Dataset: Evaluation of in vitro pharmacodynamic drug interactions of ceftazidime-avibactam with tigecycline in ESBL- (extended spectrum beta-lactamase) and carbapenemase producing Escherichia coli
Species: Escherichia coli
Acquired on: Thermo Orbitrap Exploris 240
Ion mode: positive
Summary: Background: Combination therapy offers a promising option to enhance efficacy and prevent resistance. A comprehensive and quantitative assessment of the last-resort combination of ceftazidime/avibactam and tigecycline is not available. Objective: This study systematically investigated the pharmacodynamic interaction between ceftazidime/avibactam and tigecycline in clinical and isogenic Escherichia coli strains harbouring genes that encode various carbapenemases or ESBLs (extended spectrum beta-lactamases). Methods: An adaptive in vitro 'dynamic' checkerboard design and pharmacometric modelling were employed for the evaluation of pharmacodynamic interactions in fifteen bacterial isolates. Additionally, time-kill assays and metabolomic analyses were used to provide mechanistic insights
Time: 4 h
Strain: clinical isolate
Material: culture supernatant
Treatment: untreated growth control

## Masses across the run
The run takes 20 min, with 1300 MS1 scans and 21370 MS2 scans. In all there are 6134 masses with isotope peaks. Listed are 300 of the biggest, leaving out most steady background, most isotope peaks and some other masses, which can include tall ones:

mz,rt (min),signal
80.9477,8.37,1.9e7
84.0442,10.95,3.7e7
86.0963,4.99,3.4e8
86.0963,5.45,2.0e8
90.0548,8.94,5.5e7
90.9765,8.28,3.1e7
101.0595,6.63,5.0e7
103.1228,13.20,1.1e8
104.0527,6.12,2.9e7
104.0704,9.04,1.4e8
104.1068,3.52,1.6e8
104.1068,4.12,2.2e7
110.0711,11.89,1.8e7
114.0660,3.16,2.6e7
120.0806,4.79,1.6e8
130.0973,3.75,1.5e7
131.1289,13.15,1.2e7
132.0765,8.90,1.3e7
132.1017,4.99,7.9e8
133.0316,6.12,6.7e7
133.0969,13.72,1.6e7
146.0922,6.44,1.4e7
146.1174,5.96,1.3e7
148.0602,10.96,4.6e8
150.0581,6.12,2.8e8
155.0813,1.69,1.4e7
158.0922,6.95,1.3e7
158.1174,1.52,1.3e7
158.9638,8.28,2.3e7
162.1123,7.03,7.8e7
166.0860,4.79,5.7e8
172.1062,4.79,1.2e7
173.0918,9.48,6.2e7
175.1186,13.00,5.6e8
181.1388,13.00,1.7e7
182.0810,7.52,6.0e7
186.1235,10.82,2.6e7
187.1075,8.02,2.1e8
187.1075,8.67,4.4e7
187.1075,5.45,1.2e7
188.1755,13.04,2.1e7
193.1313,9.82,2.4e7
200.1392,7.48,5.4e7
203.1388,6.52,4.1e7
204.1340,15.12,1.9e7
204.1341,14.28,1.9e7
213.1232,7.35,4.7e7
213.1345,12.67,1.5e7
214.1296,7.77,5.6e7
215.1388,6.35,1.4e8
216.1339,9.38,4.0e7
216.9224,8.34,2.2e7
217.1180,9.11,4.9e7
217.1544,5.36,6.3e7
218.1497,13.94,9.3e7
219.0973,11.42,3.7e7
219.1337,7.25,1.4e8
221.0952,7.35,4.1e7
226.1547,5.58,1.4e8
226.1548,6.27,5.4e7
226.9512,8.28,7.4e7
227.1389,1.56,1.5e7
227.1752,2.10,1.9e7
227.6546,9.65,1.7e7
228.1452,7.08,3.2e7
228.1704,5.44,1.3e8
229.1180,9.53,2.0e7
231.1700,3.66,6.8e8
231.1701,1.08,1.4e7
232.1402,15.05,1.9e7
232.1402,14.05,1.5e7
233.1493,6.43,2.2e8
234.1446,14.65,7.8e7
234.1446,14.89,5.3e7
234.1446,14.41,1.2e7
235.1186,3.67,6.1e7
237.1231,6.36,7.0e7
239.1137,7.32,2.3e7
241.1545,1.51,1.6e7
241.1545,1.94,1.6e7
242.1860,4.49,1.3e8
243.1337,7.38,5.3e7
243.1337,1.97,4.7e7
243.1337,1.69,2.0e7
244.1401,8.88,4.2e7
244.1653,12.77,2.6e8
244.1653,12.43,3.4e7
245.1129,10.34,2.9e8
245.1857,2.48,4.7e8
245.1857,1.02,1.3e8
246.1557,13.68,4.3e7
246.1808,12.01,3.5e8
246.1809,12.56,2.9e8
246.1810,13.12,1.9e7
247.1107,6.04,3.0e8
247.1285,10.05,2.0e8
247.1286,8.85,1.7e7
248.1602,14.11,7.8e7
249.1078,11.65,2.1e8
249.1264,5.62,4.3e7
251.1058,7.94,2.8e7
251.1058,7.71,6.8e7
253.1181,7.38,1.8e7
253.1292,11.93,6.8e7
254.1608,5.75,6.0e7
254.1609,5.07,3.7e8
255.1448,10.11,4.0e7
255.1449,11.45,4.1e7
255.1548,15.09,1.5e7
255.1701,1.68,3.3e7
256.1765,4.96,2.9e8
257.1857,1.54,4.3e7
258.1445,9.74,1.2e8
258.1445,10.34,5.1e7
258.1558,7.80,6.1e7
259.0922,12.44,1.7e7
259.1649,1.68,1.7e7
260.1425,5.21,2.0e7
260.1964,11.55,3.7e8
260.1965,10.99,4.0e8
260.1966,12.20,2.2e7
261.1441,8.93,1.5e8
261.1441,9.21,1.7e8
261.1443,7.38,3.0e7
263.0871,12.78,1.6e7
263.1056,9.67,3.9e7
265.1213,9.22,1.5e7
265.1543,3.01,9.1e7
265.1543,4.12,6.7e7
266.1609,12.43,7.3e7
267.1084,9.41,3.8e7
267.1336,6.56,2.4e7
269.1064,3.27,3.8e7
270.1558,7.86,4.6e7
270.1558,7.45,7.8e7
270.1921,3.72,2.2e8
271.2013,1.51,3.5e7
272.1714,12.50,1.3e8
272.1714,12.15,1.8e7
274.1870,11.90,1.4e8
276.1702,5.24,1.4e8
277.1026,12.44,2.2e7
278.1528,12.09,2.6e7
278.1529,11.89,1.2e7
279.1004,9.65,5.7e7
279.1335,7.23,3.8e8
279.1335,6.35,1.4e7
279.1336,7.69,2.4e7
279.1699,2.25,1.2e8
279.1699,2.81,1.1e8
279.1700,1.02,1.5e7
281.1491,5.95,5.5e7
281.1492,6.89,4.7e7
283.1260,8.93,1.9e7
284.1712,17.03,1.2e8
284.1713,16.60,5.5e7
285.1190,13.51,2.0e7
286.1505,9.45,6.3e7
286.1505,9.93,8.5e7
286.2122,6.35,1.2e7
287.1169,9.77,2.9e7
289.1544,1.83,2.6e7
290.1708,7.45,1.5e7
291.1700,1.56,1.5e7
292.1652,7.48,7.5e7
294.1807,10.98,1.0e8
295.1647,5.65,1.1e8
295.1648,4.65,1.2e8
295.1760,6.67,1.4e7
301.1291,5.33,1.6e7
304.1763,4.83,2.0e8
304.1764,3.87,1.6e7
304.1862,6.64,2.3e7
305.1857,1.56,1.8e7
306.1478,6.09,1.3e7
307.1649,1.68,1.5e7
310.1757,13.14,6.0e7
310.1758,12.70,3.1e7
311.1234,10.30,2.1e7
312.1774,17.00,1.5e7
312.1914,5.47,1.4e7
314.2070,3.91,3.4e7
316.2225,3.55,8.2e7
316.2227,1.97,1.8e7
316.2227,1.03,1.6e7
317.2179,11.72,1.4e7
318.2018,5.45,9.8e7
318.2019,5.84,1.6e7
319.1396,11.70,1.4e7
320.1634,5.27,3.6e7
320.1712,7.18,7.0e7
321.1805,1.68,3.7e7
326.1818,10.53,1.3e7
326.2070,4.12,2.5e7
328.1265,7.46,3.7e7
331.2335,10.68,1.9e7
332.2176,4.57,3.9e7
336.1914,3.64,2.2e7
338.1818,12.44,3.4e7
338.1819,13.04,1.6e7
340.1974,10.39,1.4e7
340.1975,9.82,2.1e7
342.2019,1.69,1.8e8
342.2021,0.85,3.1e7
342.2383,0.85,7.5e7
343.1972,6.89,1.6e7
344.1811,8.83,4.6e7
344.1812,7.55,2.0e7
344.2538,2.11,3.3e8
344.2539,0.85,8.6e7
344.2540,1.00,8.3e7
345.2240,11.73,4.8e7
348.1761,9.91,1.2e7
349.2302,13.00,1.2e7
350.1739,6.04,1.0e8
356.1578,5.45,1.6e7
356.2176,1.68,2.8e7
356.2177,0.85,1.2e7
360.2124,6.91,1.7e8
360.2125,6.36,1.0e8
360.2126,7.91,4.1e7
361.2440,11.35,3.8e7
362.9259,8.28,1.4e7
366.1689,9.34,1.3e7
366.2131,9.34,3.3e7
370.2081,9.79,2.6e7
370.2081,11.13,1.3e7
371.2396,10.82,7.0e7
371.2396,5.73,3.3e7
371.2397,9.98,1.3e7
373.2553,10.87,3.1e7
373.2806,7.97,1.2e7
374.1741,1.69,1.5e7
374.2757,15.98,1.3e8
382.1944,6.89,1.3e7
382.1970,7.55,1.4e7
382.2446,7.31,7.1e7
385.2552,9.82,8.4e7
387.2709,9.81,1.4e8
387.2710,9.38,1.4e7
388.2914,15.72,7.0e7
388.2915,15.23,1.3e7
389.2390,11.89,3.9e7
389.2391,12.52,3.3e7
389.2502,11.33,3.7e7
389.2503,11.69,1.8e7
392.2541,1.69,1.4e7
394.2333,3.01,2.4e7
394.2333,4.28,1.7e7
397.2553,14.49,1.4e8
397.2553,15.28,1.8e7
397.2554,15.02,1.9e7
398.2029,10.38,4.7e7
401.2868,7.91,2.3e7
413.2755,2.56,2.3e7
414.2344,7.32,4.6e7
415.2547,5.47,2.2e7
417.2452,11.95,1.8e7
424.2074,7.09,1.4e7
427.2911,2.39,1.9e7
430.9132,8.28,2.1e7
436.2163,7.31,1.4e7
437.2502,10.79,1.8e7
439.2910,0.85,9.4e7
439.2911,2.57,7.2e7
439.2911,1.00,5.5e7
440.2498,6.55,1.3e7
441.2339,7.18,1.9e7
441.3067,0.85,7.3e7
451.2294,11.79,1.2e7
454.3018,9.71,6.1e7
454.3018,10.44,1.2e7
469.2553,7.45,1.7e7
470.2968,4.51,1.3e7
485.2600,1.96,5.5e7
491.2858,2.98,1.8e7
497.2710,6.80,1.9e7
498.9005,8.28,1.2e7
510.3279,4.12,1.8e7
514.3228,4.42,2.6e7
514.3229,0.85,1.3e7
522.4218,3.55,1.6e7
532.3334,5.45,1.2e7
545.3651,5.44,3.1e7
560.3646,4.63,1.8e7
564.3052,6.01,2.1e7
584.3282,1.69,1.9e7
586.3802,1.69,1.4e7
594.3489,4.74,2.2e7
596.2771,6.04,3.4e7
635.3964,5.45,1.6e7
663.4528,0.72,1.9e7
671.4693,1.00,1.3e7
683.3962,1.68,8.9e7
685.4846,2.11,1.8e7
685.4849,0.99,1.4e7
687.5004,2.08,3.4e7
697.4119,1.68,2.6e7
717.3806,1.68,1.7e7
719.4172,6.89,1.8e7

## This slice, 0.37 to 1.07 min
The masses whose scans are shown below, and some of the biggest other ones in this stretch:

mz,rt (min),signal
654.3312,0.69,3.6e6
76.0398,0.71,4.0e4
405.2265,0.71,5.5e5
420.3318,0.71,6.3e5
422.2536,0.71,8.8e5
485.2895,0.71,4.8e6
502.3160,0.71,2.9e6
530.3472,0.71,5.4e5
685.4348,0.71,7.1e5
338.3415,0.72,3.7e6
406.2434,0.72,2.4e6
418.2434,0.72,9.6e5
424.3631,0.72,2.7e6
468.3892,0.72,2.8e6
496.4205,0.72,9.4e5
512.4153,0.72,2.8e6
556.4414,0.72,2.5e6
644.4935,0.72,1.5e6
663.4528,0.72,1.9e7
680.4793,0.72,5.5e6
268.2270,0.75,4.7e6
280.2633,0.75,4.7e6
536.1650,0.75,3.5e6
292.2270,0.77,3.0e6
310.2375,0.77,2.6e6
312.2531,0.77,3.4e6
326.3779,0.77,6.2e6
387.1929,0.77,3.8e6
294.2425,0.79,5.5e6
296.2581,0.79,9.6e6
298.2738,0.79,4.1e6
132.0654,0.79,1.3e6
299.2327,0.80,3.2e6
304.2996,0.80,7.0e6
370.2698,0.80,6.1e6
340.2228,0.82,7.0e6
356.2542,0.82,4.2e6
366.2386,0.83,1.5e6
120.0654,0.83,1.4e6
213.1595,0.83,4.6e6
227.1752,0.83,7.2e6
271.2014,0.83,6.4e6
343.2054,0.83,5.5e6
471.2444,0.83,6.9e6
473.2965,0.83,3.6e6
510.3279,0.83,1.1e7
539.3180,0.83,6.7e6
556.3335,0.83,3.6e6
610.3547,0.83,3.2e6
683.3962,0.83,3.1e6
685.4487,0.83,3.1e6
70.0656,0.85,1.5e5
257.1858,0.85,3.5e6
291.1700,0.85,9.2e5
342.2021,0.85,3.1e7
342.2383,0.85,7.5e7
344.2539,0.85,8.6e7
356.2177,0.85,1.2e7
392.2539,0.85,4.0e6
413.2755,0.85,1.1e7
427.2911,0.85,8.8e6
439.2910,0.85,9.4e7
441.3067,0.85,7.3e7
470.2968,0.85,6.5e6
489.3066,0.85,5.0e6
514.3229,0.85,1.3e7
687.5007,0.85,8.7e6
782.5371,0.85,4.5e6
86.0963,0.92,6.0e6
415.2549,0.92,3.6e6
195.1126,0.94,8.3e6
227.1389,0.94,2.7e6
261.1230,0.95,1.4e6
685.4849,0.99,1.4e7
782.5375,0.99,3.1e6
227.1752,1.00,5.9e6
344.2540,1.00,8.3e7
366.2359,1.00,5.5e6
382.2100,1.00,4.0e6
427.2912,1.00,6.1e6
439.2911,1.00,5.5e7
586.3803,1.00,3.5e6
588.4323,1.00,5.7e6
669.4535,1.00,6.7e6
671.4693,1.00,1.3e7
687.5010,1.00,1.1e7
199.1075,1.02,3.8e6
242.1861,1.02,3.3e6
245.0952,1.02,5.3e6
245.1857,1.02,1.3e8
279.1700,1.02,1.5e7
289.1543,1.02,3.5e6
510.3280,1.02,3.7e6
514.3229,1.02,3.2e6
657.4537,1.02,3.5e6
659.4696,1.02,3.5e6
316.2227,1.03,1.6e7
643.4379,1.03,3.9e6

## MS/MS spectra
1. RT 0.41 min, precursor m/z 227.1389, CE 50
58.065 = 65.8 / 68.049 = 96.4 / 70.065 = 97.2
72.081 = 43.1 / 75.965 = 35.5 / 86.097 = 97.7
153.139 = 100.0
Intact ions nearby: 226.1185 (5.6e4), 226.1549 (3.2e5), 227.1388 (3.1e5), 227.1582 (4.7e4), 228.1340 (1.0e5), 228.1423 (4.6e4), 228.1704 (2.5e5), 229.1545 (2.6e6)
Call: Likely formula C11H18N2O3 ([M+H]+, ion C11H19N2O3+). Estimated probability 0.94. Class: Carboxylic acids and derivatives.
Peak formulas, by exact mass:
- 58.065 = C3H8N+ (C8H11NO3 lost)
- 68.049 = C4H6N+ (C7H13NO3 lost)
- 70.065 = C4H8N+ (C7H11NO3 lost)
- 72.081 = C4H10N+ (C7H9NO3 lost)
- 86.097 = C5H12N+ (C6H7NO3 lost)
- 153.139 = C9H17N2+ (C2H2O3 lost)
Structure candidates for C11H18N2O3 [M+H]+, most likely first:
- 0.12 cyclo(L-Leu-L-4-Hyp), CC(C)CC1NC(=O)C2CC(O)CN2C1=O
- 0.10 CC(C)CC1NC(=O)C2C(O)CCN2C1=O
- 0.07 CCC(C)C1NC(=O)C2C(O)CCN2C1=O
- 0.04 CCC(C)C1NC(=O)C2CCC(O)N2C1=O
- 0.04 Staphyloamide A, CCC(C)C1NC(=O)C2(O)CCCN2C1=O
- 0.63 other

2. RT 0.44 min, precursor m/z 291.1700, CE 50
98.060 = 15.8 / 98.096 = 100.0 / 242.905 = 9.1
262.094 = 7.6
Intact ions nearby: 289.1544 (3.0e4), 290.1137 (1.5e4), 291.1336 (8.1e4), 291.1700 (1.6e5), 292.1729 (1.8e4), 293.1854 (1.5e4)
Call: [M+H]+ of C16H22N2O3; a weak lead is ethyl piperidinoacetylaminobenzoate, CCOC(=O)c1ccc(NC(=O)CN2CCCCC2)cc1 or something close to it. Estimated probability 0.51.
Peak formulas, by exact mass:
- 98.060 = C5H8NO+ (C11H15NO2 lost)
- 98.096 = C6H12N+ (C10H11NO3 lost)
Structure candidates for C16H22N2O3 [M+H]+, most likely first:
- 0.21 ethyl piperidinoacetylaminobenzoate, CCOC(=O)c1ccc(NC(=O)CN2CCCCC2)cc1
- 0.79 other

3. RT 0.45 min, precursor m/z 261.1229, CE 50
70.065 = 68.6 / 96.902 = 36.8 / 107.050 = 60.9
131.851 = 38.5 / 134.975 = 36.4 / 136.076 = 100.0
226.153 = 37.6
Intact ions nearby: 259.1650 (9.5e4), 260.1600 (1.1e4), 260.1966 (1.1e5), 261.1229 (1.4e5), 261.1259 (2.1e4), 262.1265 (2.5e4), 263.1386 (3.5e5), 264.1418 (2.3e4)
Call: Likely cyclo(tyrosyl-prolyl), O=C1NC(Cc2ccc(O)cc2)C(=O)N2CCCC12 or a close isomer (C14H16N2O3, [M+H]+). Estimated probability 0.90.
Peak formulas, by exact mass:
- 70.065 = C4H8N+ (C10H9NO3 lost)
- 107.050 = C7H7O+ (C7H10N2O2 lost)
- 136.076 = C8H10NO+ (C6H7NO2 lost)
Structure candidates for C14H16N2O3 [M+H]+, most likely first:
- 0.46 cyclo(tyrosyl-prolyl), O=C1NC(Cc2ccc(O)cc2)C(=O)N2CCCC12
- 0.54 other

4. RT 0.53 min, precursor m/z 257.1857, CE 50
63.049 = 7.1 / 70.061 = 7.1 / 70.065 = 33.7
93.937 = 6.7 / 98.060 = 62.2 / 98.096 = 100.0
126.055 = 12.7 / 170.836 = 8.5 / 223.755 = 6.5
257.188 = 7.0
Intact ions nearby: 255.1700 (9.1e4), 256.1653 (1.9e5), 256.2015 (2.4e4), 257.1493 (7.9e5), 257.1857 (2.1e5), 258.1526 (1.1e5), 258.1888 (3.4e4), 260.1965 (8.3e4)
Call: Best ion formula, uncertain: C13H25N2O3+. Estimated probability 0.83. The spectrum may be mixed.
Peak formulas, by exact mass:
- 70.065 = C4H8N+ (C9H17NO3 lost)
- 98.060 = C5H8NO+ (C8H17NO2 lost)
- 98.096 = C6H12N+ (C7H13NO3 lost)
- 126.055 = C6H8NO2+ (C7H17NO lost)
- 257.188 = C13H25N2O3+ (precursor)

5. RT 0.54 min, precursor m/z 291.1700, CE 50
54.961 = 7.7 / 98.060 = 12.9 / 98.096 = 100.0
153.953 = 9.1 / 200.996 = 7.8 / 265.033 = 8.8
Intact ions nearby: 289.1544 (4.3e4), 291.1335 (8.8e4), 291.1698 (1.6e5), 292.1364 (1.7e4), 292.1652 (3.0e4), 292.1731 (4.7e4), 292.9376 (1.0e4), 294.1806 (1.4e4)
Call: [M+H]+ of C16H22N2O3; a weak lead is ethyl piperidinoacetylaminobenzoate, CCOC(=O)c1ccc(NC(=O)CN2CCCCC2)cc1 or something close to it. Estimated probability 0.51.
Peak formulas, by exact mass:
- 98.060 = C5H8NO+ (C11H15NO2 lost)
- 98.096 = C6H12N+ (C10H11NO3 lost)
Structure candidates for C16H22N2O3 [M+H]+, most likely first:
- 0.15 ethyl piperidinoacetylaminobenzoate, CCOC(=O)c1ccc(NC(=O)CN2CCCCC2)cc1
- 0.85 other

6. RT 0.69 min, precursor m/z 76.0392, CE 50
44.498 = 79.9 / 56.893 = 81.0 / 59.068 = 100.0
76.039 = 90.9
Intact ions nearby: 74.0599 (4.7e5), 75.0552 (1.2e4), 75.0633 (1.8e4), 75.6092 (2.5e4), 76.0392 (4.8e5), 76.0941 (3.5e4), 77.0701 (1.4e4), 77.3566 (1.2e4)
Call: Best ion formula, uncertain: C2H6NO2+. This scan alone may not settle the call. Some main peaks are unassigned, so the spectrum may be mixed.

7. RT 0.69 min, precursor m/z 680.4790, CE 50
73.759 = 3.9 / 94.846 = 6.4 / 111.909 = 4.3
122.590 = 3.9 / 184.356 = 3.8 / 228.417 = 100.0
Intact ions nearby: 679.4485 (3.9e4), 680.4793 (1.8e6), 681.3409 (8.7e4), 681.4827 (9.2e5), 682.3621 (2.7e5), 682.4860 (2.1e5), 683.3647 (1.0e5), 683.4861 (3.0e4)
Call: Best ion formula, uncertain: C42H67NO4P+. This scan alone may not settle the call. Some main peaks are unassigned, so the spectrum may be mixed.

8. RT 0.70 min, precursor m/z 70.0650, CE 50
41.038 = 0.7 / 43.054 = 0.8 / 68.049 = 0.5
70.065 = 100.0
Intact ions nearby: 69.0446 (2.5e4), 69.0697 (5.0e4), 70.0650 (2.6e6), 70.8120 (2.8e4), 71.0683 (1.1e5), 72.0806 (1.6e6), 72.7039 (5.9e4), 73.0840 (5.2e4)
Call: The ion is C4H8N+. Estimated probability 0.99.
Peak formulas, by exact mass:
- 41.038 = C3H5+ (CH3N lost)
- 43.054 = C3H7+ (HCN lost)
- 70.065 = C4H8N+ (precursor)

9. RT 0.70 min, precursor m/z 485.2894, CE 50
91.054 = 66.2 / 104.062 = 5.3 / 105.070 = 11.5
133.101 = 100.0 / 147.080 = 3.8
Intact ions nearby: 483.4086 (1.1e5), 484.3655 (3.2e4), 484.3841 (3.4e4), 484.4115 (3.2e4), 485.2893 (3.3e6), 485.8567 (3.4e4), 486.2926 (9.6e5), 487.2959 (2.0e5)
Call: [M+H]+ of C29H40O6, probably CCCc1ccc(C2OC(C(O)CO)C3OC(c4ccc(CCC)cc4)OC(CCC)C3O2)cc1. Estimated probability 0.82.
Peak formulas, by exact mass:
- 91.054 = C7H7+ benzyl/tropylium
- 105.070 = C8H9+
- 133.101 = C10H13+
Structure candidates for C29H40O6 [M+H]+, most likely first:
- 0.82 CCCc1ccc(C2OC(C(O)CO)C3OC(c4ccc(CCC)cc4)OC(CCC)C3O2)cc1
- 0.18 other

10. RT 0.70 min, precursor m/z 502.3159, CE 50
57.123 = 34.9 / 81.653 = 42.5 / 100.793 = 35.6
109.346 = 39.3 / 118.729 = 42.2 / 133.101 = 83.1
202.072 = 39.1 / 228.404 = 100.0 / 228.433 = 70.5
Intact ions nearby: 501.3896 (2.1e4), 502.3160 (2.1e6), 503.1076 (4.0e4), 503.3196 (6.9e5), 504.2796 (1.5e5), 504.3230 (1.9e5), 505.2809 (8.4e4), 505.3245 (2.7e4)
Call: Comes out with scan 9, and the two masses fit one molecule, C29H40O6, as [M+H]+ there and [M+NH4]+ here. So this ion is probably C29H44NO6+.

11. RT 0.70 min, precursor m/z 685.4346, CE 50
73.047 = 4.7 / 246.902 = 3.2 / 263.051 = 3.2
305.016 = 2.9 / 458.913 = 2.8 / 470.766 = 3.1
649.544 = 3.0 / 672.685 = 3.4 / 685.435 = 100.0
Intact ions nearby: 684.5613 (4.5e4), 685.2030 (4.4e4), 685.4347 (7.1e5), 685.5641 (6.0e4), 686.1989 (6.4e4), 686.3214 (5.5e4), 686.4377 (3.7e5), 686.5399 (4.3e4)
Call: The ion is C42H63NaO4P+. Another ion of the same compound would help confirm this.

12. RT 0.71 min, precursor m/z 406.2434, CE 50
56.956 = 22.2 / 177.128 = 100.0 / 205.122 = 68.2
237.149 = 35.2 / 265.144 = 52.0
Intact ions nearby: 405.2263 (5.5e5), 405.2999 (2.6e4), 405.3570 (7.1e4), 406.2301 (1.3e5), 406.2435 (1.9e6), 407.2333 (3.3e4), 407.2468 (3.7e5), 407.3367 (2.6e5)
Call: Likely formula C19H32O8 ([M+NH4]+, ion C19H36NO8+). This scan alone may not settle the call. Estimated probability 0.71.
Peak formulas, by exact mass:
- 177.128 = C12H17O+
- 205.122 = C13H17O2+

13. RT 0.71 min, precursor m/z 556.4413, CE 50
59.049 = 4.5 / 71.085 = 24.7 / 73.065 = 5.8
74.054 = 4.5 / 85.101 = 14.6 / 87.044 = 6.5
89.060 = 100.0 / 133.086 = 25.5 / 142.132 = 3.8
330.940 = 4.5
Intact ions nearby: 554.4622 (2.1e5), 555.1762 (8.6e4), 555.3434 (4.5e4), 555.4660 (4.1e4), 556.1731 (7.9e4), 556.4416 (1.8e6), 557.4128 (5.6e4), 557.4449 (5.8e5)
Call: Likely Octaethylene glycol monododecyl ether, CCCCCCCCCCCCOCCOCCOCCOCCOCCOCCOCCOCCO or a close isomer (C28H58O9, [M+NH4]+). Estimated probability 0.72. Class: Organooxygen compounds.
Peak formulas, by exact mass:
- 59.049 = C3H7O+
- 71.085 = C5H11+
- 73.065 = C4H9O+
- 85.101 = C6H13+
- 87.044 = C4H7O2+
- 89.060 = C4H9O2+
- 133.086 = C6H13O3+

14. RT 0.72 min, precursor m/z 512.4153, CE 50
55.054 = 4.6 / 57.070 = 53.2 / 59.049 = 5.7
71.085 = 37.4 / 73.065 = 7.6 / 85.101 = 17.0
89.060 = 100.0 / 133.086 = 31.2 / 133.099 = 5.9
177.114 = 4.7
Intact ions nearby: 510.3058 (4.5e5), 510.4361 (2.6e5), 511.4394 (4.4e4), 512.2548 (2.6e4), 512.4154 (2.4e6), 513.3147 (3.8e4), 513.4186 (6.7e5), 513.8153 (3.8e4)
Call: [M+NH4]+ of C26H54O8; a weak lead is Dodecylheptaglycol, CCCCCCCCCCCCOCCOCCOCCOCCOCCOCCOCCO or something close to it. Estimated probability 0.52.
Peak formulas, by exact mass:
- 55.054 = C4H7+
- 57.070 = C4H9+
- 59.049 = C3H7O+
- 71.085 = C5H11+
- 73.065 = C4H9O+
- 85.101 = C6H13+
- 89.060 = C4H9O2+
- 133.086 = C6H13O3+

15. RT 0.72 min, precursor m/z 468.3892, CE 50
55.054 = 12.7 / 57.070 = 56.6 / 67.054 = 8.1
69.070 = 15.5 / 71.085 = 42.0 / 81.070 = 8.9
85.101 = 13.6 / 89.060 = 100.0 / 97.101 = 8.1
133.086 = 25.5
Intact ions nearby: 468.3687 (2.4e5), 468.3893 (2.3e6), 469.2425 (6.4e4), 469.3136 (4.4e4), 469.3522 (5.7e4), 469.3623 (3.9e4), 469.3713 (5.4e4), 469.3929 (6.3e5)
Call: [M+NH4]+ of C24H50O7; a weak lead is Hexaethylene glycol monododecyl ether, CCCCCCCCCCCCOCCOCCOCCOCCOCCOCCO or something close to it. Estimated probability 0.54. Class: Organooxygen compounds.
Peak formulas, by exact mass:
- 55.054 = C4H7+
- 57.070 = C4H9+
- 67.054 = C5H7+
- 69.070 = C5H9+
- 71.085 = C5H11+
- 81.070 = C6H9+
- 85.101 = C6H13+
- 97.101 = C7H13+

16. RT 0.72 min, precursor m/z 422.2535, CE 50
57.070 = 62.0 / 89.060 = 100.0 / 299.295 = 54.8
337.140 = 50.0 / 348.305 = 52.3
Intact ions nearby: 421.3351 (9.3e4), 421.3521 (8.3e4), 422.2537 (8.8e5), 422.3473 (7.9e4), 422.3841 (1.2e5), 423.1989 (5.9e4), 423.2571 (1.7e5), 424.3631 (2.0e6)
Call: Best ion formula, uncertain: C23H36NO6+. This scan alone may not settle the call. Estimated probability 0.90.
Peak formulas, by exact mass:
- 57.070 = C4H9+

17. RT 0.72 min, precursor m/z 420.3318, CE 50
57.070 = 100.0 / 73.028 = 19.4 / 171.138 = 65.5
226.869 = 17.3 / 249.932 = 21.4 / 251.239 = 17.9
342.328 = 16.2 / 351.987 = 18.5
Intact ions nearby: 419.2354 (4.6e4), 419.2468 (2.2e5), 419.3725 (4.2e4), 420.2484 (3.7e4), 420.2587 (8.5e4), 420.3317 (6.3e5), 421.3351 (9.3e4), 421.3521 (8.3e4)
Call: Best ion formula, uncertain: C22H46NO6+. This scan alone may not settle the call. Estimated probability 0.85.
Peak formulas, by exact mass:
- 57.070 = C4H9+
- 73.028 = C3H5O2+
- 171.138 = C10H19O2+
Structure candidates for C22H42O6 [M+NH4]+, most likely first:
- 0.16 Triethylene glycol bis(2-ethylhexanoate), CCCCC(CC)C(=O)OCCOCCOCCOC(=O)C(CC)CCCC
- 0.84 other

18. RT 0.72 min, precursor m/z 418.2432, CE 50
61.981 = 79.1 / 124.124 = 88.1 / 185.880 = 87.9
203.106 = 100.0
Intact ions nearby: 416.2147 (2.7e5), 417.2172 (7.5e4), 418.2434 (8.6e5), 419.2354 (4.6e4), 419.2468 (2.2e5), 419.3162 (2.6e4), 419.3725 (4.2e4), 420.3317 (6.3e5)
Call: Likely formula C20H32O8 ([M+NH4]+, ion C20H36NO8+). This scan alone may not settle the call. Estimated probability 0.78.
Peak formulas, by exact mass:
- 203.106 = C13H15O2+

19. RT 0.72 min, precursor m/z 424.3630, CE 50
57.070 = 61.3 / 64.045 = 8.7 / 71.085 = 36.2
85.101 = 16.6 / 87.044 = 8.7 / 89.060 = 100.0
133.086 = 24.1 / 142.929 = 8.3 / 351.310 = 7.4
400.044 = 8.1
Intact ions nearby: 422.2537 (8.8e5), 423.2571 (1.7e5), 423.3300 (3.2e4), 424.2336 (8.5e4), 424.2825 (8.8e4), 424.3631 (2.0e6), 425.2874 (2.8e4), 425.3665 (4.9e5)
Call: [M+NH4]+ of C22H46O6; a weak lead is Laureth-5, CCCCCCCCCCCCOCCOCCOCCOCCOCCO or something close to it. Estimated probability 0.56.
Peak formulas, by exact mass:
- 57.070 = C4H9+
- 71.085 = C5H11+
- 85.101 = C6H13+
- 87.044 = C4H7O2+

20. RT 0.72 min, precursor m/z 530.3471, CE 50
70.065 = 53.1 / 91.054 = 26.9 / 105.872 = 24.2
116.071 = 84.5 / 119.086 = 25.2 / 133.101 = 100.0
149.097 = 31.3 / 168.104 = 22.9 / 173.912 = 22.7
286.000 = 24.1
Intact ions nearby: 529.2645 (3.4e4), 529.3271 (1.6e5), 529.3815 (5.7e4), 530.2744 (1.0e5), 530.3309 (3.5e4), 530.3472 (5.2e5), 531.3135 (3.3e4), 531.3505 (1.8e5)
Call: Best ion formula, uncertain: C31H48NO6+. Estimated probability 0.55.
Peak formulas, by exact mass:
- 70.065 = C4H8N+
- 91.054 = C7H7+
- 116.071 = C5H10NO2+
- 119.086 = C9H11+
- 133.101 = C10H13+
- 149.097 = C10H13O+

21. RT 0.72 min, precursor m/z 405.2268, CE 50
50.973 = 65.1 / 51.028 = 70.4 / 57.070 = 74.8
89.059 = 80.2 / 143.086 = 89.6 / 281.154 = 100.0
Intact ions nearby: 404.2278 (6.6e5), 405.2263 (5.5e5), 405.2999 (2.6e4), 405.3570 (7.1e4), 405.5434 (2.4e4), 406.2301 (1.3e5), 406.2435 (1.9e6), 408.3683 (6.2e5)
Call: Best ion formula, uncertain: C23H33O6+. Another ion of the same compound would help confirm this. Estimated probability 0.89.
Peak formulas, by exact mass:
- 57.070 = C4H9+
- 143.086 = C11H11+

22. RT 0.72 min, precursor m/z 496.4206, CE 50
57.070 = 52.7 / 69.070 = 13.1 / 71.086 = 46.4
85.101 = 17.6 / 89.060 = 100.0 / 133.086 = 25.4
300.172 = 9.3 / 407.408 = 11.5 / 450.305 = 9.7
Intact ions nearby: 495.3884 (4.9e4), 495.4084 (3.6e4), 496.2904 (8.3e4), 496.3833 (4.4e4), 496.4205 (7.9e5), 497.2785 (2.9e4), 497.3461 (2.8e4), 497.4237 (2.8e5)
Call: [M+NH4]+ of C26H54O7; a weak lead is 3,6,9,12,15,18-Hexaoxadotriacontan-1-ol, CCCCCCCCCCCCCCOCCOCCOCCOCCOCCOCCO or something close to it. Estimated probability 0.56.
Peak formulas, by exact mass:
- 57.070 = C4H9+
- 69.070 = C5H9+
- 71.086 = C5H11+
- 85.101 = C6H13+

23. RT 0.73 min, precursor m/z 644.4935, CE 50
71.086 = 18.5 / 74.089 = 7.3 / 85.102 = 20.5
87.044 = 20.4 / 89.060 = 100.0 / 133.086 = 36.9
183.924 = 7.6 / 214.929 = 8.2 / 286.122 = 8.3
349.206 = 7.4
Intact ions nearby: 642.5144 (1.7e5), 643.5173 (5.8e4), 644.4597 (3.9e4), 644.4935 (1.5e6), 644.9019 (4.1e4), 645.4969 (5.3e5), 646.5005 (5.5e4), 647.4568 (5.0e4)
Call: [M+NH4]+ of C32H66O11; a weak lead is CCCCCCCCCCCCOCCOCCOCCOCCOCCOCCOCCOCCOCCOCCO or something close to it. This scan alone may not settle the call. Estimated probability 0.66.
Peak formulas, by exact mass:
- 71.086 = C5H11+
- 85.102 = C6H13+
- 87.044 = C4H7O2+
- 89.060 = C4H9O2+
- 133.086 = C6H13O3+

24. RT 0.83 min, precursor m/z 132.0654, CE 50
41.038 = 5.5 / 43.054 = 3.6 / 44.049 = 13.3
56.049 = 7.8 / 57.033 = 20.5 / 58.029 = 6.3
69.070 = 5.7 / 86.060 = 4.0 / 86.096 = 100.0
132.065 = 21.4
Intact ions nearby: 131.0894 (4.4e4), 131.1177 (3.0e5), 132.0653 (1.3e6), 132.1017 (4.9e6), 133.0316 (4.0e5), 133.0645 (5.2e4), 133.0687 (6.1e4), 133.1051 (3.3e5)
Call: The ion is C5H10NO3+. Some main peaks are unassigned, so the spectrum may be mixed. The spectrum may be mixed.

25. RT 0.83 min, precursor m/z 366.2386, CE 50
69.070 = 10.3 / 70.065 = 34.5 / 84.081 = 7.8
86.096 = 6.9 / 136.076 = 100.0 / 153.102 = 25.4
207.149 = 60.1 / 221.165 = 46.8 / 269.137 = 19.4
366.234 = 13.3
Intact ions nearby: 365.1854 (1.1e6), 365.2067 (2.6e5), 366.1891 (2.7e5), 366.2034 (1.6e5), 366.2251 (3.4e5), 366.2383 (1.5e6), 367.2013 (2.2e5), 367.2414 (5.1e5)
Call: Best ion formula, uncertain: C19H32N3O4+. Another ion of the same compound would help confirm this. Estimated probability 0.65.
Peak formulas, by exact mass:
- 69.070 = C5H9+
- 70.065 = C4H8N+
- 84.081 = C5H10N+
- 86.096 = C5H12N+
- 136.076 = C8H10NO+
- 153.102 = C8H13N2O+
- 207.149 = C12H19N2O+ (C7H13NO3 lost)
- 221.165 = C13H21N2O+ (C6H11NO3 lost)
- 269.137 = C12H19N3O4+•
- 366.234 = C19H32N3O4+ (precursor)

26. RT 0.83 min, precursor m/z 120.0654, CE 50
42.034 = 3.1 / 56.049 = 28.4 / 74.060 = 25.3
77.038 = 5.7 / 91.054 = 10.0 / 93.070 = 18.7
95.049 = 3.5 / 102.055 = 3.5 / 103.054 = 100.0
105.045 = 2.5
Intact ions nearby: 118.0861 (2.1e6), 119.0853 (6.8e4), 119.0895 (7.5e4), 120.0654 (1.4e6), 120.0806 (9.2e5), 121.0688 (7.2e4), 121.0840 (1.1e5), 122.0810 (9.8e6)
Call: The ion is C4H10NO3+.

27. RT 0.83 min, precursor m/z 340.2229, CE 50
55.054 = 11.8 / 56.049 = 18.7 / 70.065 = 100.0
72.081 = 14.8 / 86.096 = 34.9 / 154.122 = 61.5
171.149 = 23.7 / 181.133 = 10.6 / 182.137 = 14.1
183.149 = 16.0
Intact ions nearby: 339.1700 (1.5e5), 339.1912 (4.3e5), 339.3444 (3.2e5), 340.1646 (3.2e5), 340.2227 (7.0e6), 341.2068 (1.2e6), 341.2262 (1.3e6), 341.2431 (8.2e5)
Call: Likely formula C17H29N3O4 ([M+H]+, ion C17H30N3O4+). This scan alone may not settle the call. Estimated probability 0.90.
Peak formulas, by exact mass:
- 55.054 = C4H7+
- 56.049 = C3H6N+
- 70.065 = C4H8N+
- 72.081 = C4H10N+
- 86.096 = C5H12N+
- 154.122 = C9H16NO+ (C8H14N2O3 lost)
- 171.149 = C9H19N2O+ (C8H11NO3 lost)
- 181.133 = C10H17N2O+ (C7H13NO3 lost)
- 183.149 = C10H19N2O+ (C7H11NO3 lost)

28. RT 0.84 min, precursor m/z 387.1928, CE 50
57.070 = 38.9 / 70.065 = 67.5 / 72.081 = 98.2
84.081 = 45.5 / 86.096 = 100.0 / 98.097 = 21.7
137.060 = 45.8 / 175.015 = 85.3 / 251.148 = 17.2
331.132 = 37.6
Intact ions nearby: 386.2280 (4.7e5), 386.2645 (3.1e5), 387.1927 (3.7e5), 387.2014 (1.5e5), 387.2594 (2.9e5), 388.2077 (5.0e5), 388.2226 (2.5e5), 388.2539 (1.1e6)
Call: Fragments with one fitting formula: 137.060 C8H9O2+, 98.097 C6H12N+, 86.096 C5H12N+, 84.081 C5H10N+, 72.081 C4H10N+, 70.065 C4H8N+, 57.070 C4H9+. No formula scored well. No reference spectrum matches. The spectrum may be mixed.

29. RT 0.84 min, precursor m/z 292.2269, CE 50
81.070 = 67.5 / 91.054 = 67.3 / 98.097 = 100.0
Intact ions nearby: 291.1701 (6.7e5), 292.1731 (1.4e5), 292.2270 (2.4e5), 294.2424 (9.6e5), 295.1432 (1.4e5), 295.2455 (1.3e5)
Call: Likely formula C18H29NO2 ([M+H]+, ion C18H30NO2+). Estimated probability 0.79.
Peak formulas, by exact mass:
- 81.070 = C6H9+
- 91.054 = C7H7+
- 98.097 = C6H12N+ (C12H18O2 lost)
Structure candidates for C18H29NO2 [M+H]+, most likely first:
- 0.16 4-phenylmethoxy-6-piperidin-1-ylhexan-1-ol, OCCCC(CCN1CCCCC1)OCc1ccccc1
- 0.84 other

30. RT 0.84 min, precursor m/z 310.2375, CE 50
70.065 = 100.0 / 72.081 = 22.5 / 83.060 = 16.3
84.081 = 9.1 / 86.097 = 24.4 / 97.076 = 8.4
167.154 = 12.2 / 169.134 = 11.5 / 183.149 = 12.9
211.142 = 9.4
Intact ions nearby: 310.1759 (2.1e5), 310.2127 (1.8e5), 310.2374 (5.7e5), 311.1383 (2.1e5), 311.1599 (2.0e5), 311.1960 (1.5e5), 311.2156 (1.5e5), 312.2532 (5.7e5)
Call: Best ion formula, uncertain: C18H32NO3+. Estimated probability 0.75.
Peak formulas, by exact mass:
- 70.065 = C4H8N+
- 72.081 = C4H10N+
- 84.081 = C5H10N+
- 86.097 = C5H12N+

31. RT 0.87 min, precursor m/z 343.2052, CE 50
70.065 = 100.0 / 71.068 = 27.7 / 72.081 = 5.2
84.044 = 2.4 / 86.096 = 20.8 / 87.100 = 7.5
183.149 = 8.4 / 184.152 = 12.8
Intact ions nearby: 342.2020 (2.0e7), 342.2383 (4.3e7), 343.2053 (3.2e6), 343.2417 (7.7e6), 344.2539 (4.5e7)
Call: Likely formula C16H27N3O5 ([M+H]+, ion C16H28N3O5+). The selected precursor is its M+1 isotope peak. Estimated probability 0.91. The spectrum may be mixed.

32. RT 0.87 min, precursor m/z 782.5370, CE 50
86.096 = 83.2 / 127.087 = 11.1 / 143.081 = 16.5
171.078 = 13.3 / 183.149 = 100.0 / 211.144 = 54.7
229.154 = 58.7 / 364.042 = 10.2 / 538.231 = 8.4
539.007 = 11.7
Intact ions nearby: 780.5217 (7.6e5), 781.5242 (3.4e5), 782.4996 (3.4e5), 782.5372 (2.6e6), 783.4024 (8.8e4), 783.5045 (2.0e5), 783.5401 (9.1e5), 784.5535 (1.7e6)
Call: Fragments with one fitting formula: 143.081 C6H11N2O2+, 127.087 C6H11N2O+, 86.096 C5H12N+. No formula scored well. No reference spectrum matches.

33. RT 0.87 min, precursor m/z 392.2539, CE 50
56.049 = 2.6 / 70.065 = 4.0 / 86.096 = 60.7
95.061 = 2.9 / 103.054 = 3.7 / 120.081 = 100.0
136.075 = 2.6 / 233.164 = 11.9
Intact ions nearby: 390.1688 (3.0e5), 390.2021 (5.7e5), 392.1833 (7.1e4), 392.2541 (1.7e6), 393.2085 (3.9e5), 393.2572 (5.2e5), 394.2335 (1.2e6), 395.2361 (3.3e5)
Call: [M+H]+ of C21H33N3O4; a weak lead is Phe-Leu-Ile, CCC(C)C(NC(=O)C(CC(C)C)NC(=O)C(N)Cc1ccccc1)C(=O)O or something close to it. Estimated probability 0.52.
Peak formulas, by exact mass:
- 70.065 = C4H8N+
- 86.096 = C5H12N+
- 120.081 = C8H10N+
- 233.164 = C14H21N2O+ (C7H13NO3 lost)

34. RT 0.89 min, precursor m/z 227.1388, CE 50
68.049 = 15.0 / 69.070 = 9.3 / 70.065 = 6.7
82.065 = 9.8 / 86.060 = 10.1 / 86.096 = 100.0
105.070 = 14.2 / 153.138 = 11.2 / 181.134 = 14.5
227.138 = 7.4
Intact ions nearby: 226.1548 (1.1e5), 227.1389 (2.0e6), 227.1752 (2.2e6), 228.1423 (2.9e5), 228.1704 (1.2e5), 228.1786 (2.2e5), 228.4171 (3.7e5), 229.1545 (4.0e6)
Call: Likely formula C11H18N2O3 ([M+H]+, ion C11H19N2O3+). Estimated probability 0.89. The spectrum may be mixed.
Peak formulas, by exact mass:
- 68.049 = C4H6N+ (C7H13NO3 lost)
- 69.070 = C5H9+ (C6H10N2O3 lost)
- 70.065 = C4H8N+ (C7H11NO3 lost)
- 82.065 = C5H8N+ (C6H11NO3 lost)
- 86.060 = C4H8NO+ (C7H11NO2 lost)
- 86.096 = C5H12N+ (C6H7NO3 lost)
- 105.070 = C8H9+ (C3H10N2O3 lost)
- 153.138 = C9H17N2+ (C2H2O3 lost)
- 181.134 = C10H17N2O+ (CH2O2 lost)
- 227.138 = C11H19N2O3+ (precursor)
Structure candidates for C11H18N2O3 [M+H]+, most likely first:
- 0.06 CC(C)CC1NC(=O)C2C(O)CCN2C1=O
- 0.06 CCC(C)C1NC(=O)C2C(O)CCN2C1=O
- 0.05 CC(C)CC1N=C(O)C2CCC(O)N2C1=O
- 0.04 Staphyloamide A, CCC(C)C1NC(=O)C2(O)CCCN2C1=O
- 0.79 other

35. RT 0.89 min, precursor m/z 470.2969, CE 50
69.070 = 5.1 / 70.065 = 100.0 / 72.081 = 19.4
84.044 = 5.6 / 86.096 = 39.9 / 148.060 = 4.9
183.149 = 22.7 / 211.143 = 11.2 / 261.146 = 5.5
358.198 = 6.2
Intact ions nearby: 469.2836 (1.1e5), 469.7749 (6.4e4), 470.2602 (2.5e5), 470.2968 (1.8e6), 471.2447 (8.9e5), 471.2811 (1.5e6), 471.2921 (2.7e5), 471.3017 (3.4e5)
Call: Best ion formula, uncertain: C22H40N5O6+. Estimated probability 0.53.
Peak formulas, by exact mass:
- 69.070 = C5H9+
- 70.065 = C4H8N+
- 72.081 = C4H10N+
- 84.044 = C4H6NO+
- 86.096 = C5H12N+
- 148.060 = C5H10NO4+
- 183.149 = C10H19N2O+
- 211.143 = C11H19N2O2+
- 358.198 = C16H28N3O6+ (C6H12N2 lost)

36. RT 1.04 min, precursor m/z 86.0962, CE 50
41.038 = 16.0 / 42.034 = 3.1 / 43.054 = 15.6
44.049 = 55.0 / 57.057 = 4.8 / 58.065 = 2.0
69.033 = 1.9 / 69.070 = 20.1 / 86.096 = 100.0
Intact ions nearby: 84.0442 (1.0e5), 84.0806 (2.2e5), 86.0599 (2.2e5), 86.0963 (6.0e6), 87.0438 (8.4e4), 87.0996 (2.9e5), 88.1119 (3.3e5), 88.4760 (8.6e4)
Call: The ion is C5H12N+. Possibly formed in the source. Estimated probability 1.00.
Peak formulas, by exact mass:
- 41.038 = C3H5+ (C2H7N lost)
- 42.034 = C2H4N+ (C3H8 lost)
- 43.054 = C3H7+ (C2H5N lost)
- 44.049 = C2H6N+ (C3H6 lost)
- 69.070 = C5H9+ (NH3 lost)
- 86.096 = C5H12N+ (precursor)

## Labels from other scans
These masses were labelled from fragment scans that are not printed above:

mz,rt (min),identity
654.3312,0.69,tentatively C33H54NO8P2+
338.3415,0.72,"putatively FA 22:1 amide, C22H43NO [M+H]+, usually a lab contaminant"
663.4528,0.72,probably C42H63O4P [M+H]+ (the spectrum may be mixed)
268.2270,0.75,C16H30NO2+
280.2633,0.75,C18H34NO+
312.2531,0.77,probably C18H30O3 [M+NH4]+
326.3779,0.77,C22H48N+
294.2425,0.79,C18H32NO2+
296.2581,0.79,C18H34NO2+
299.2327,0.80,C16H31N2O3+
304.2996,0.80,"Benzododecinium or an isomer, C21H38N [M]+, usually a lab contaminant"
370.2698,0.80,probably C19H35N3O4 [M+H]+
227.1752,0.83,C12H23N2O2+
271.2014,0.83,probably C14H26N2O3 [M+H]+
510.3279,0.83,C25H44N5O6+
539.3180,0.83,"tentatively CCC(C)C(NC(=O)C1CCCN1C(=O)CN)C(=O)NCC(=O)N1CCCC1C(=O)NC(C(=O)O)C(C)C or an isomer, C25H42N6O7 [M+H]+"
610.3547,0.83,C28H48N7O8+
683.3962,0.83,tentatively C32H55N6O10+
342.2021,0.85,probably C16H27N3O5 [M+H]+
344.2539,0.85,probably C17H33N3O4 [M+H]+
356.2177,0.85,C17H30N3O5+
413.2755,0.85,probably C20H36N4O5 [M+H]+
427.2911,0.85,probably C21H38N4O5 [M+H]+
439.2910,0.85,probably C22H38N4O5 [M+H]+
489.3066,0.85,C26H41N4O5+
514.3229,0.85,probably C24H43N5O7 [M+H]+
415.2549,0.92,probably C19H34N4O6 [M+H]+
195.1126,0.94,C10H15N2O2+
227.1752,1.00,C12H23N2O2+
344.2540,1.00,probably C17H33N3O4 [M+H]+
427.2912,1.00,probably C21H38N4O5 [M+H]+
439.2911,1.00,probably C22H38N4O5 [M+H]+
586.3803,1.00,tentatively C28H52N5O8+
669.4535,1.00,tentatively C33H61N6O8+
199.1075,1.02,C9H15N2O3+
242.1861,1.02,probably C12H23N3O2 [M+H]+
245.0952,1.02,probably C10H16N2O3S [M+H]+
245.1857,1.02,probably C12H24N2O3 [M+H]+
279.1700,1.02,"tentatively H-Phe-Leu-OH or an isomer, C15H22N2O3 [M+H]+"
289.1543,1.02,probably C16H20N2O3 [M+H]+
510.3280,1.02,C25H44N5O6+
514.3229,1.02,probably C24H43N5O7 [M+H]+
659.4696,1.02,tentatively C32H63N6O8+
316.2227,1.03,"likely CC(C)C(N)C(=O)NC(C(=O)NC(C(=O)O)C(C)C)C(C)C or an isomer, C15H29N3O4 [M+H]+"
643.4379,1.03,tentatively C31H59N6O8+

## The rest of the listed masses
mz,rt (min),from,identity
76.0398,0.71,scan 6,tentatively C2H6NO2+ (the spectrum may be mixed)
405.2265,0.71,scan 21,tentatively C23H33O6+
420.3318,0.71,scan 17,tentatively C22H46NO6+
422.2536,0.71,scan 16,tentatively C23H36NO6+
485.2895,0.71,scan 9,"likely CCCc1ccc(C2OC(C(O)CO)C3OC(c4ccc(CCC)cc4)OC(CCC)C3O2)cc1, C29H40O6 [M+H]+"
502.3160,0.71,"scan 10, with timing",probably [M+NH4]+ of the molecule that gives 485.2895 (C29H40O6)
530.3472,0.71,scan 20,tentatively C31H48NO6+
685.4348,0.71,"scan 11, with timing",probably [M+Na]+ of the molecule that gives 663.4528 (C42H63O4P)
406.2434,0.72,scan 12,probably C19H32O8 [M+NH4]+
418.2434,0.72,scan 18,probably C20H32O8 [M+NH4]+
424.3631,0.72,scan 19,"tentatively Laureth-5 or an isomer, C22H46O6 [M+NH4]+, usually a lab contaminant"
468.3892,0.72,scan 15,"tentatively Hexaethylene glycol monododecyl ether or an isomer, C24H50O7 [M+NH4]+, usually a lab contaminant"
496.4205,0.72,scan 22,"tentatively 3,6,9,12,15,18-Hexaoxadotriacontan-1-ol or an isomer, C26H54O7 [M+NH4]+, usually a lab contaminant"
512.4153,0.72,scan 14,"tentatively Dodecylheptaglycol or an isomer, C26H54O8 [M+NH4]+, usually a lab contaminant"
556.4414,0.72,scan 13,"likely Octaethylene glycol monododecyl ether or an isomer, C28H58O9 [M+NH4]+, usually a lab contaminant"
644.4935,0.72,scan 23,"tentatively CCCCCCCCCCCCOCCOCCOCCOCCOCCOCCOCCOCCOCCOCCO or an isomer, C32H66O11 [M+NH4]+, usually a lab contaminant"
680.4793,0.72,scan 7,tentatively C42H67NO4P+ (the spectrum may be mixed)
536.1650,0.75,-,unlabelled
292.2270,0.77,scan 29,probably C18H29NO2 [M+H]+
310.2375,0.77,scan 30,tentatively C18H32NO3+
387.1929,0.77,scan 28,unlabelled
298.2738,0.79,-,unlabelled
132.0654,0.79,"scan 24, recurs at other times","probably C5H10NO3+ (the spectrum may be mixed) (perhaps background, or a peak's tail)"
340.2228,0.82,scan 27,probably C17H29N3O4 [M+H]+
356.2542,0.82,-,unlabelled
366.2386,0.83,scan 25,tentatively C19H32N3O4+
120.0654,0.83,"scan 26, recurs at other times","probably C4H10NO3+ (perhaps background, or a peak's tail)"
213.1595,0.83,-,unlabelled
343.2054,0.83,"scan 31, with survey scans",probably an isotope peak of 342.2021
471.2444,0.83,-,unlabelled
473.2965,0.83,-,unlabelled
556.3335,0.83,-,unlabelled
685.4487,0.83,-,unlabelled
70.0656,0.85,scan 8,C4H8N+
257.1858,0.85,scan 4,tentatively C13H25N2O3+ (the spectrum may be mixed)
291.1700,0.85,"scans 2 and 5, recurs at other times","tentatively ethyl piperidinoacetylaminobenzoate or an isomer, C16H22N2O3 [M+H]+ (perhaps background, or a peak's tail)"
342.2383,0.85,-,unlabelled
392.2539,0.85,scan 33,"tentatively Phe-Leu-Ile or an isomer, C21H33N3O4 [M+H]+"
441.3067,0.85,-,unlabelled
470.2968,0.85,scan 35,tentatively C22H40N5O6+
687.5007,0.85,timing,probably [2M+H]+ of the molecule that gives 344.2539 (C17H33N3O4)
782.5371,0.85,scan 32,unlabelled
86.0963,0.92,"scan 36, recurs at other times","C5H12N+ (perhaps background, or a peak's tail)"
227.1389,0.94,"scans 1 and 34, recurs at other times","probably C11H18N2O3 [M+H]+ (perhaps background, or a peak's tail)"
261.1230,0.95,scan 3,"likely cyclo(tyrosyl-prolyl) or an isomer, C14H16N2O3 [M+H]+"
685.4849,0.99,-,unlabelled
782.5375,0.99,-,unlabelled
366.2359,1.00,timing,probably [M+Na]+ of the molecule that gives 344.2540 (C17H33N3O4)
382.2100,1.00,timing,probably [M+K]+ of the molecule that gives 344.2540 (C17H33N3O4)
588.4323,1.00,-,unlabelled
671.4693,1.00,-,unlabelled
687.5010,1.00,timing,probably [2M+H]+ of the molecule that gives 344.2540 (C17H33N3O4)
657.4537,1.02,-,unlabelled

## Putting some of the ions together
- At 0.71 min, 2 masses probably come from one molecule, likely CCCc1ccc(C2OC(C(O)CO)C3OC(c4ccc(CCC)cc4)OC(CCC)C3O2)cc1 (C29H40O6): 485.2895 [M+H]+ and 502.3160 [M+NH4]+.
- At 0.72 min, 2 masses probably come from one molecule, C42H63O4P: 663.4528 [M+H]+ and 685.4348 [M+Na]+.
- At 0.85 min, 2 masses probably come from one molecule, C17H33N3O4: 344.2539 [M+H]+ and 687.5007 [2M+H]+.
- At 1.00 min, 4 masses probably come from one molecule, C17H33N3O4: 344.2540 [M+H]+, 366.2359 [M+Na]+, 382.2100 [M+K]+ and 687.5010 [2M+H]+.